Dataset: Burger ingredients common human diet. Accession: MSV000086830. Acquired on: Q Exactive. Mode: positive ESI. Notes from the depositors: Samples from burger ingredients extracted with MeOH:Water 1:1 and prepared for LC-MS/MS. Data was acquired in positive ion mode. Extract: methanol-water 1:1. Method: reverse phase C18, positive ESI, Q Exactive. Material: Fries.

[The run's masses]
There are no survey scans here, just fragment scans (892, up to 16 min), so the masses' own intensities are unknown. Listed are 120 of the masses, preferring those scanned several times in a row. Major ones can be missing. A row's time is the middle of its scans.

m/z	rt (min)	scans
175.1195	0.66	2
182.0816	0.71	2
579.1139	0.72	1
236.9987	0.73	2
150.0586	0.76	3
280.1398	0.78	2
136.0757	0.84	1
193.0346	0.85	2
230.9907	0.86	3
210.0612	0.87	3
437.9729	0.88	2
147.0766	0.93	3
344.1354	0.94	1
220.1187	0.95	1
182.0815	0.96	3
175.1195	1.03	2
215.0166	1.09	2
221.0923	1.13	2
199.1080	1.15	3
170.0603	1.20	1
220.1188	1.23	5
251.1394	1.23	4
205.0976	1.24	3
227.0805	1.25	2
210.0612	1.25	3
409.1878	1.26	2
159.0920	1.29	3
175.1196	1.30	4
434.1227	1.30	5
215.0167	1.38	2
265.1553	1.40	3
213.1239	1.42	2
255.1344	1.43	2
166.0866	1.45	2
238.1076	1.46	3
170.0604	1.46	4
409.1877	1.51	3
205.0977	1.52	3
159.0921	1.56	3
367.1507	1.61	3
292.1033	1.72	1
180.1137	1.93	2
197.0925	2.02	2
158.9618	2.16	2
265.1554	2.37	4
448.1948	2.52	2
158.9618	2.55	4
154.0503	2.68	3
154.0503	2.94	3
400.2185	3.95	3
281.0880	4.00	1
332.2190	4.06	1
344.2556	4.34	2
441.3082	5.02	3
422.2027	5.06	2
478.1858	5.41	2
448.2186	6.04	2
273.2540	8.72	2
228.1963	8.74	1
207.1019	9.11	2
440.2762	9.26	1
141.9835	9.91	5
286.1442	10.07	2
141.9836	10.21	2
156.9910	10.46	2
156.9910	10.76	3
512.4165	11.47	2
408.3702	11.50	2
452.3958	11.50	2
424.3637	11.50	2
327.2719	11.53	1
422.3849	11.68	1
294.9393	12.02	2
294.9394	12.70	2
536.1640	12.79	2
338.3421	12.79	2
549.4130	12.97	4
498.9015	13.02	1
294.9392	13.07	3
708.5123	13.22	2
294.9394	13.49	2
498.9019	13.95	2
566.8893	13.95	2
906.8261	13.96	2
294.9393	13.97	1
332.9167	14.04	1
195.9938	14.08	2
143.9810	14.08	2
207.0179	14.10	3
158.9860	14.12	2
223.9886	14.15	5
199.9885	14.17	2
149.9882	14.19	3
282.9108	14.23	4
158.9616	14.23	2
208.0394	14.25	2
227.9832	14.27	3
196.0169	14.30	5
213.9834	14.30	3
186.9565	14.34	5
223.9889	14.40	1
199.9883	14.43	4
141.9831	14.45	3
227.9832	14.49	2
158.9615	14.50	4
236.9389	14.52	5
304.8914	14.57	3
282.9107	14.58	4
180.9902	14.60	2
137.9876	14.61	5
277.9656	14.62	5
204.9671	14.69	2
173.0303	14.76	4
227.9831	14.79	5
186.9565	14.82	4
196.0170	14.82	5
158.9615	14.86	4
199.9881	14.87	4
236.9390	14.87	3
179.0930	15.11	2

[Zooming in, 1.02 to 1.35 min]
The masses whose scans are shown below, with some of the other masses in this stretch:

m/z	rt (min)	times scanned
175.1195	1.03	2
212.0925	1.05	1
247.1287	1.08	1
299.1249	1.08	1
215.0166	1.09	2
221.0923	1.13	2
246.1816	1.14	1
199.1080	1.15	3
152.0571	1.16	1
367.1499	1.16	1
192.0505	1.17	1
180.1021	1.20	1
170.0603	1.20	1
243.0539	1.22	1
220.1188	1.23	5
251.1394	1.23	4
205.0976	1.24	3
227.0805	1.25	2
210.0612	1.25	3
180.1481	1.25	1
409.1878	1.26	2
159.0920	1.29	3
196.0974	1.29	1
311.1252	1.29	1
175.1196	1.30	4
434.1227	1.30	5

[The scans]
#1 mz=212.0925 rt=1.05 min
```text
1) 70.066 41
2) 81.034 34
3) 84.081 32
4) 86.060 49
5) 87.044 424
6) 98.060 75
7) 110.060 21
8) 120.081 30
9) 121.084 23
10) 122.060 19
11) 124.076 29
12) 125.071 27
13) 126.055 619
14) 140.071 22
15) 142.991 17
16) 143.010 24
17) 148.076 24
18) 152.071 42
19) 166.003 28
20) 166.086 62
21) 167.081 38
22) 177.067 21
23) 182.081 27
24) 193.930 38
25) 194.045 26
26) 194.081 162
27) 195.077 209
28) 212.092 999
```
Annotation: Likely formula C10H13NO4 ([M+H]+, ion C10H14NO4+).
Assigned peaks:
- 70.066 C4H8N+
- 81.034 C5H5O+
- 84.081 C5H10N+
- 86.060 C4H8NO+
- 87.044 C4H7O2+
- 98.060 C5H8NO+
- 120.081 C8H10N+ loss of C2H4O4
- 124.076 C7H10NO+ loss of C3H4O3
- 126.055 C6H8NO2+ loss of C4H6O2
- 152.071 C8H10NO2+ loss of C2H4O2
- 166.086 C9H12NO2+ loss of CH2O2
- 194.081 C10H12NO3+ loss of H2O
- 212.092 C10H14NO4+ (precursor)

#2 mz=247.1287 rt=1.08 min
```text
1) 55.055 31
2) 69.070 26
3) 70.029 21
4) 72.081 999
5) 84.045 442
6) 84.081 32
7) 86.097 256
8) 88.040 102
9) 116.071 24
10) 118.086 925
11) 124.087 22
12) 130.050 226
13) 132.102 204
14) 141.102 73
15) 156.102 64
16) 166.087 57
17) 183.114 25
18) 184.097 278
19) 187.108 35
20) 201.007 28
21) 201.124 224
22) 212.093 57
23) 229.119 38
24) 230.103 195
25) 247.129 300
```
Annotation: Tentatively gamma-glutamylvaline, CC(C)C(NC(=O)CCC(N)C(=O)O)C(=O)O (C10H18N2O5, [M+H]+). Class: Carboxylic acids and derivatives.
Ranked candidates for C10H18N2O5 [M+H]+:
- 68% gamma-glutamylvaline, CC(C)C(NC(=O)CCC(N)C(=O)O)C(=O)O
- 4% 2-amino-5-[[(1S)-1-carboxybutyl]amino]-5-oxopentanoic acid, CCCC(NC(=O)CCC(N)C(=O)O)C(=O)O
- 28% not listed
Assigned peaks:
- 72.081 C4H10N+
- 84.045 C4H6NO+
- 86.097 C5H12N+
- 88.040 C3H6NO2+
- 118.086 C5H12NO2+
- 130.050 C5H8NO3+
- 132.102 C6H14NO2+
- 141.102 C7H13N2O+
- 156.102 C8H14NO2+ loss of C2H5NO3
- 166.087 C9H12NO2+
- 184.097 C9H14NO3+ loss of CH5NO2
- 201.124 C9H17N2O3+ loss of CH2O2
- 212.093 C10H14NO4+ loss of H2O + NH3
- 230.103 C10H16NO5+ loss of NH3
- 247.129 C10H19N2O5+ (precursor)

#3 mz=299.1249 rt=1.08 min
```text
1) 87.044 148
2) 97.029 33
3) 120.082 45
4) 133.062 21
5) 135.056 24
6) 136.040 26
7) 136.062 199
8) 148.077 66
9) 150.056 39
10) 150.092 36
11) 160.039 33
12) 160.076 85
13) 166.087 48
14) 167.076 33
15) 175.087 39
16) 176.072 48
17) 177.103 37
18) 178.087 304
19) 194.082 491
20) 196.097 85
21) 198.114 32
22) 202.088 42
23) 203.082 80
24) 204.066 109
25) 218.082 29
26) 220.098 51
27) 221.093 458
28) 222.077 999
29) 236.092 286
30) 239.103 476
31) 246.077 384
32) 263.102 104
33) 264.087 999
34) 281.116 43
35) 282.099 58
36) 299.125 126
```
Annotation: The ion is C13H19N2O6+.
Assigned peaks:
- 87.044 C4H7O2+
- 120.082 C8H10N+
- 148.077 C9H10NO+
- 160.076 C10H10NO+
- 166.087 C9H12NO2+
- 176.072 C10H10NO2+
- 178.087 C10H12NO2+
- 194.082 C10H12NO3+
- 196.097 C10H14NO3+
- 202.088 C12H12NO2+
- 203.082 C11H11N2O2+
- 204.066 C11H10NO3+
- 220.098 C12H14NO3+ loss of CH5NO3
- 221.093 C11H13N2O3+ loss of C2H6O3
- 222.077 C11H12NO4+ loss of C2H7NO2
- 236.092 C12H14NO4+ loss of CH5NO2
- 239.103 C11H15N2O4+ loss of C2H4O2
- 246.077 C13H12NO4+ loss of 2 H2O + NH3
- 264.087 C13H14NO5+ loss of H2O + NH3
- 299.125 C13H19N2O6+ (precursor)

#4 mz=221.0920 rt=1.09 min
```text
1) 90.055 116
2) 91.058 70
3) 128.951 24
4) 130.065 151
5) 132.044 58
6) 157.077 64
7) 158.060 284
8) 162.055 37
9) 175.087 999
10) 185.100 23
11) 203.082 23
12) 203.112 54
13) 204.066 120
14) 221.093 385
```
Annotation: The ion is C11H13N2O3+.
Assigned peaks:
- 90.055 C3H8NO2+
- 130.065 C9H8N+ loss of C2H5NO3
- 132.044 C8H6NO+ loss of C3H7NO2
- 157.077 C10H9N2+ loss of CH2O2 + H2O
- 158.060 C10H8NO+ loss of CH5NO2
- 175.087 C10H11N2O+ loss of CH2O2
- 204.066 C11H10NO3+ loss of NH3
- 221.093 C11H13N2O3+ (precursor)

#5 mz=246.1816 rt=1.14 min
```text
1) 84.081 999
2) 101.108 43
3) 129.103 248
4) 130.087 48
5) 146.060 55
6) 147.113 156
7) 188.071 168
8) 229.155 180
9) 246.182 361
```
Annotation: The ion is C11H24N3O3+. Class: Carboxylic acids and derivatives.
Assigned peaks:
- 84.081 C5H10N+
- 101.108 C5H13N2+
- 129.103 C6H13N2O+
- 130.087 C6H12NO2+
- 147.113 C6H15N2O2+ loss of C5H9NO
- 229.155 C11H21N2O3+ loss of NH3
- 246.182 C11H24N3O3+ (precursor)

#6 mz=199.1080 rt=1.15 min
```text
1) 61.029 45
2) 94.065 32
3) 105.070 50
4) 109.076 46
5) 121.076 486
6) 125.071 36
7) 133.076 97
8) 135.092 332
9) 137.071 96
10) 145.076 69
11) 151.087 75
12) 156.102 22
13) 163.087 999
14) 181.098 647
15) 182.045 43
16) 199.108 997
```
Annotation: Likely formula C9H14N2O3 ([M+H]+, ion C9H15N2O3+). Class: Diazines.
Ranked candidates for C9H14N2O3 [M+H]+:
- 26% 2-Methyl-3-(2',3',4'-trihydroxybutyl)pyrazine, Cc1nccnc1CC(O)C(O)CO
- 22% 4-(6-methylpyrazin-2-yl)butane-1,2,3-triol, Cc1cncc(CC(O)C(O)CO)n1
- 52% not listed
Assigned peaks:
- 61.029 C2H5O2+
- 105.070 C8H9+ loss of CH6N2O3
- 109.076 C6H9N2+ loss of C3H6O3
- 121.076 C7H9N2+ loss of C2H6O3
- 133.076 C8H9N2+
- 135.092 C8H11N2+ loss of CH2O2 + H2O
- 137.071 C7H9N2O+ loss of C2H6O2
- 145.076 C9H9N2+ loss of 3 H2O
- 151.087 C8H11N2O+ loss of CH4O2
- 163.087 C9H11N2O+ loss of 2 H2O
- 181.098 C9H13N2O2+ loss of H2O
- 199.108 C9H15N2O3+ (precursor)

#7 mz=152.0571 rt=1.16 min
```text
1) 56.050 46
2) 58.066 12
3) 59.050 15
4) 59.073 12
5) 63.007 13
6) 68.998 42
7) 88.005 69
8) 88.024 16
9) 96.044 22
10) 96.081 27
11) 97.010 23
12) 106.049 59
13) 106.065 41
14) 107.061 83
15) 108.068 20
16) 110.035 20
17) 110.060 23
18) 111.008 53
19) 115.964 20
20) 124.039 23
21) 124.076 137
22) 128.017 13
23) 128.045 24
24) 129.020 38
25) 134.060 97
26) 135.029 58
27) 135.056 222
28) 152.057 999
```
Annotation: The ion is C5H6N5O+.

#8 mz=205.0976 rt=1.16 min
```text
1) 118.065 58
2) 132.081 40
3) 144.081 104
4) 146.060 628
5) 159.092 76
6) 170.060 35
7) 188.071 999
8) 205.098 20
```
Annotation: [M+H]+, C11H12N2O2, NC(Cc1c[nH]c2ccccc12)C(=O)O, Tryptophan [level 2] Ambiguous: O=C(O)CNCc1c[nH]c2ccccc12 fits too. Compound class: Indoles and derivatives.
Assigned peaks:
- 118.065 C8H8N+ loss of C3H5NO2
- 132.081 C9H10N+ loss of C2H3NO2
- 144.081 C10H10N+ loss of CH3NO2
- 146.060 C9H8NO+ loss of C2H5NO
- 159.092 C10H11N2+ loss of CH2O2
- 170.060 C11H8NO+ loss of H2O + NH3
- 188.071 C11H10NO2+ loss of NH3
- 205.098 C11H13N2O2+ (precursor)

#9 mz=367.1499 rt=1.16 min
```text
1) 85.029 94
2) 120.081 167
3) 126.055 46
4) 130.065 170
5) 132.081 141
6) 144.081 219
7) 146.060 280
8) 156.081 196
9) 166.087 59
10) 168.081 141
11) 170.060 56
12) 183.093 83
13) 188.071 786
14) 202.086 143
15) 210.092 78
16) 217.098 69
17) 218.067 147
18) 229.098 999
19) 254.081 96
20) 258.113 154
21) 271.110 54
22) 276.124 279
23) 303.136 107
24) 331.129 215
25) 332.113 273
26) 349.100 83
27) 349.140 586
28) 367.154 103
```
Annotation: [M+H]+ of C17H22N2O7; probably 1-beta-D-Glucopyranosyl-L-tryptophan, NC(Cc1cn(C2OC(CO)C(O)C(O)C2O)c2ccccc12)C(=O)O or a near isomer.
Assigned peaks:
- 85.029 C4H5O2+
- 120.081 C8H10N+
- 126.055 C6H8NO2+
- 130.065 C9H8N+
- 132.081 C9H10N+
- 144.081 C10H10N+
- 146.060 C9H8NO+
- 156.081 C11H10N+
- 166.087 C9H12NO2+
- 168.081 C12H10N+
- 170.060 C11H8NO+
- 183.093 C12H11N2+
- 188.071 C11H10NO2+
- 202.086 C12H12NO2+
- 210.092 C14H12NO+
- 217.098 C12H13N2O2+
- 218.067 C8H12NO6+
- 229.098 C13H13N2O2+
- 254.081 C15H12NO3+
- 258.113 C15H16NO3+
- 276.124 C15H18NO4+ loss of C2H5NO3
- 331.129 C17H19N2O5+ loss of 2 H2O
- 332.113 C17H18NO6+ loss of H2O + NH3
- 349.140 C17H21N2O6+ loss of H2O
- 367.154 C17H23N2O7+ (precursor)

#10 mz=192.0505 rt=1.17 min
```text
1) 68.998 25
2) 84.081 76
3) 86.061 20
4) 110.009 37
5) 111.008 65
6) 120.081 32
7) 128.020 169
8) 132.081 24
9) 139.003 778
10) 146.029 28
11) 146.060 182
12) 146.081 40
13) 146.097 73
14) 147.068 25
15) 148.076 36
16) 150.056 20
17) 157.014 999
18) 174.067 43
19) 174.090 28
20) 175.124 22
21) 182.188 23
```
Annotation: The ion is C6H10NO6+.
Assigned peaks:
- 111.008 C5H3O3+
- 128.020 CH6NO6+ loss of C5H4
- 157.014 C6H5O5+ loss of H2O + NH3

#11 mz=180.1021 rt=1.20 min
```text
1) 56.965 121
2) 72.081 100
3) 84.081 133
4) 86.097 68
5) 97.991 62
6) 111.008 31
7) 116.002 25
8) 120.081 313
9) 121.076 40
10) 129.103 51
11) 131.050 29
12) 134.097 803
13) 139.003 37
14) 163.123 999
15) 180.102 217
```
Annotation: Likely formula C10H13NO2 ([M+H]+, ion C10H14NO2+).
Assigned peaks:
- 72.081 C4H10N+
- 84.081 C5H10N+ loss of C5H4O2
- 120.081 C8H10N+ loss of C2H4O2
- 134.097 C9H12N+ loss of CH2O2
- 180.102 C10H14NO2+ (precursor)

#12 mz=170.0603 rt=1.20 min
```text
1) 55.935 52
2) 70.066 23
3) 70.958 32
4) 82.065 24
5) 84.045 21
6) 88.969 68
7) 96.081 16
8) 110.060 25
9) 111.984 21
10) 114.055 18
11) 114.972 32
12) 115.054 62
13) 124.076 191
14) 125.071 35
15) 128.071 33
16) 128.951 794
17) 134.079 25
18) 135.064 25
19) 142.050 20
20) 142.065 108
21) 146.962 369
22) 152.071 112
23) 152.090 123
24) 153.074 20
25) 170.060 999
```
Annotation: The ion is C11H8NO+. Some main peaks are unassigned, so the spectrum may be mixed.

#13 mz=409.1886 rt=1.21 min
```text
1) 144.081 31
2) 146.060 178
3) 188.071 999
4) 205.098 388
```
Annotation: Comes out with scan 8, and the two masses fit one molecule, C11H12N2O2, as [M+H]+ there and [2M+H]+ here. The ion is then C22H25N4O4+.
Assigned peaks:
- 146.060 C9H8NO+
- 188.071 C11H10NO2+
- 205.098 C11H13N2O2+

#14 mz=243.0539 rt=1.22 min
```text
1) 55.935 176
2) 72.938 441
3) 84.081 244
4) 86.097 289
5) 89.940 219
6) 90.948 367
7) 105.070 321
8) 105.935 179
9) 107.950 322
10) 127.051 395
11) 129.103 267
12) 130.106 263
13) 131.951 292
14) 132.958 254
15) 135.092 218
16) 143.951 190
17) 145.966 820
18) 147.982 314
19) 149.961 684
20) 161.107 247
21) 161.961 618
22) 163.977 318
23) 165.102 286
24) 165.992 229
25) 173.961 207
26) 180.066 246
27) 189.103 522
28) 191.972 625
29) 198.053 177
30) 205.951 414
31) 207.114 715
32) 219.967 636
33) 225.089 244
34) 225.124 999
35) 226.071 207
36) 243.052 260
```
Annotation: Appears at about the same time as scan 8, and together they fit one molecule, C11H12N2O2, as [M+H]+ there and [M+K]+ here. That would make the ion C11H12KN2O2+.

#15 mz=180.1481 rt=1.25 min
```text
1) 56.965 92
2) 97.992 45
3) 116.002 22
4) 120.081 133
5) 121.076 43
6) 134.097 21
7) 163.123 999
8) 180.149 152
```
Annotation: By mass alone: 163.123 C10H15N2+, 120.081 C8H10N+.

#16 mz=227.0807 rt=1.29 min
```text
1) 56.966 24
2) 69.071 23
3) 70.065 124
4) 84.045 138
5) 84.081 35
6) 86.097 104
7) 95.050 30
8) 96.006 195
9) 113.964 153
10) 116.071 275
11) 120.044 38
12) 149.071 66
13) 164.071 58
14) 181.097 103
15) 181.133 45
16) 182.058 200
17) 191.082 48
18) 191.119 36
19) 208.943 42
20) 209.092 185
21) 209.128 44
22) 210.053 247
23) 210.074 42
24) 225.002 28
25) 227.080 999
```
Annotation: Likely Tryptophan, NC(Cc1c[nH]c2ccccc12)C(=O)O (C11H12N2O2, [M+Na]+). Class: Indoles and derivatives.
Ranked candidates for C11H12N2O2 [M+Na]+:
- 81% Tryptophan, NC(Cc1c[nH]c2ccccc12)C(=O)O
- 19% not listed
Assigned peaks:
- 69.071 C5H9+
- 70.065 C4H8N+
- 84.045 C4H6NO+
- 84.081 C5H10N+
- 95.050 C6H7O+
- 96.006 C2H3NNaO2+
- 116.071 C5H10NO2+
- 120.044 C7H6NO+
- 149.071 C8H9N2O+ loss of C3H3NaO
- 164.071 C9H10NO2+ loss of C2H2NNa
- 182.058 C10H9NNaO+ loss of CH3NO
- 191.082 C10H11N2O2+ loss of CHNa
- 210.053 C11H9NNaO2+ loss of NH3
- 227.080 C11H12N2NaO2+ (precursor)

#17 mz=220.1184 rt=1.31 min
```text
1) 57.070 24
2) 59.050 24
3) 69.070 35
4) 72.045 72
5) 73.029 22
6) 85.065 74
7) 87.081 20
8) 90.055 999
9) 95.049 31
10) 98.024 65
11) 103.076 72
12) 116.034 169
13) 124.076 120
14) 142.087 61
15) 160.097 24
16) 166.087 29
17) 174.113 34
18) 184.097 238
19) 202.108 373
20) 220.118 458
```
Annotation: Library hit: pantothenic acid; C9H17NO5; [M+H]+; CC(C)(CO)C(O)C(=O)NCCC(=O)O. Belongs to Organooxygen compounds.
Assigned peaks:
- 57.070 C4H9+
- 59.050 C3H7O+
- 69.070 C5H9+
- 72.045 C3H6NO+
- 73.029 C3H5O2+
- 85.065 C5H9O+
- 87.081 C5H11O+
- 90.055 C3H8NO2+
- 95.049 C6H7O+
- 98.024 C4H4NO2+
- 103.076 C5H11O2+ (*C(O)C(C)(C)CO)
- 116.034 C4H6NO3+ (*C(=O)NCCC(=O)O)
- 124.076 C7H10NO+
- 142.087 C7H12NO2+ loss of C2H6O3
- 160.097 C7H14NO3+ (*CNC(=O)C(O)C(C)(C)CO)
- 166.087 C9H12NO2+ loss of 3 H2O
- 174.113 C8H16NO3+ loss of CH2O2
- 184.097 C9H14NO3+ loss of 2 H2O
- 202.108 C9H16NO4+ loss of H2O
- 220.118 C9H18NO5+ (precursor)

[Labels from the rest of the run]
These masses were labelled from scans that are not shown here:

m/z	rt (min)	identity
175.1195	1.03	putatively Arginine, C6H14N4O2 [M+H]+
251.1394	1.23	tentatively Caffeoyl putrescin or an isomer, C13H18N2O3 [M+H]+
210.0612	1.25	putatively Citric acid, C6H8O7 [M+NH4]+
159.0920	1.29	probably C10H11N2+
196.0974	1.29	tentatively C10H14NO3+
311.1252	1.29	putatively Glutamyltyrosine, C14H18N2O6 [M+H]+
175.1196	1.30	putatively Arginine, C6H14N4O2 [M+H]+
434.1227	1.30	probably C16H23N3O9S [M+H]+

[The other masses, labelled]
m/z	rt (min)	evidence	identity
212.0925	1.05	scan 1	probably C10H13NO4 [M+H]+
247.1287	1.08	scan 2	tentatively gamma-glutamylvaline, C10H18N2O5 [M+H]+
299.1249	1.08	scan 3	C13H19N2O6+
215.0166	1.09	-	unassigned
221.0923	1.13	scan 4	C11H13N2O3+
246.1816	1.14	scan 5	C11H24N3O3+
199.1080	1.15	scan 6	probably C9H14N2O3 [M+H]+
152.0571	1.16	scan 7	probably C5H6N5O+
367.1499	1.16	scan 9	likely 1-beta-D-Glucopyranosyl-L-tryptophan or an isomer, C17H22N2O7 [M+H]+
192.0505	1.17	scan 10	C6H10NO6+
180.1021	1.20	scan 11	probably C10H13NO2 [M+H]+
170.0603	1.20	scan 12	probably C11H8NO+ (the spectrum may be mixed)
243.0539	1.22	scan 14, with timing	probably [M+K]+ of the molecule that gives 205.0976 (putatively Tryptophan or an isomer)
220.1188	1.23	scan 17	putatively pantothenic acid, C9H17NO5 [M+H]+
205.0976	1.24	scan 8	putatively Tryptophan or an isomer, C11H12N2O2 [M+H]+
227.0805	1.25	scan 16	likely Tryptophan, C11H12N2O2 [M+Na]+
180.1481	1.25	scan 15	unassigned
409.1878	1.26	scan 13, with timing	probably [2M+H]+ of the molecule that gives 205.0976 (putatively Tryptophan or an isomer)

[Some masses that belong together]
- At 1.24 min, 3 masses probably come from one molecule, putatively Tryptophan or an isomer (C11H12N2O2): 205.0976 [M+H]+, 243.0539 [M+K]+ and 409.1878 [2M+H]+.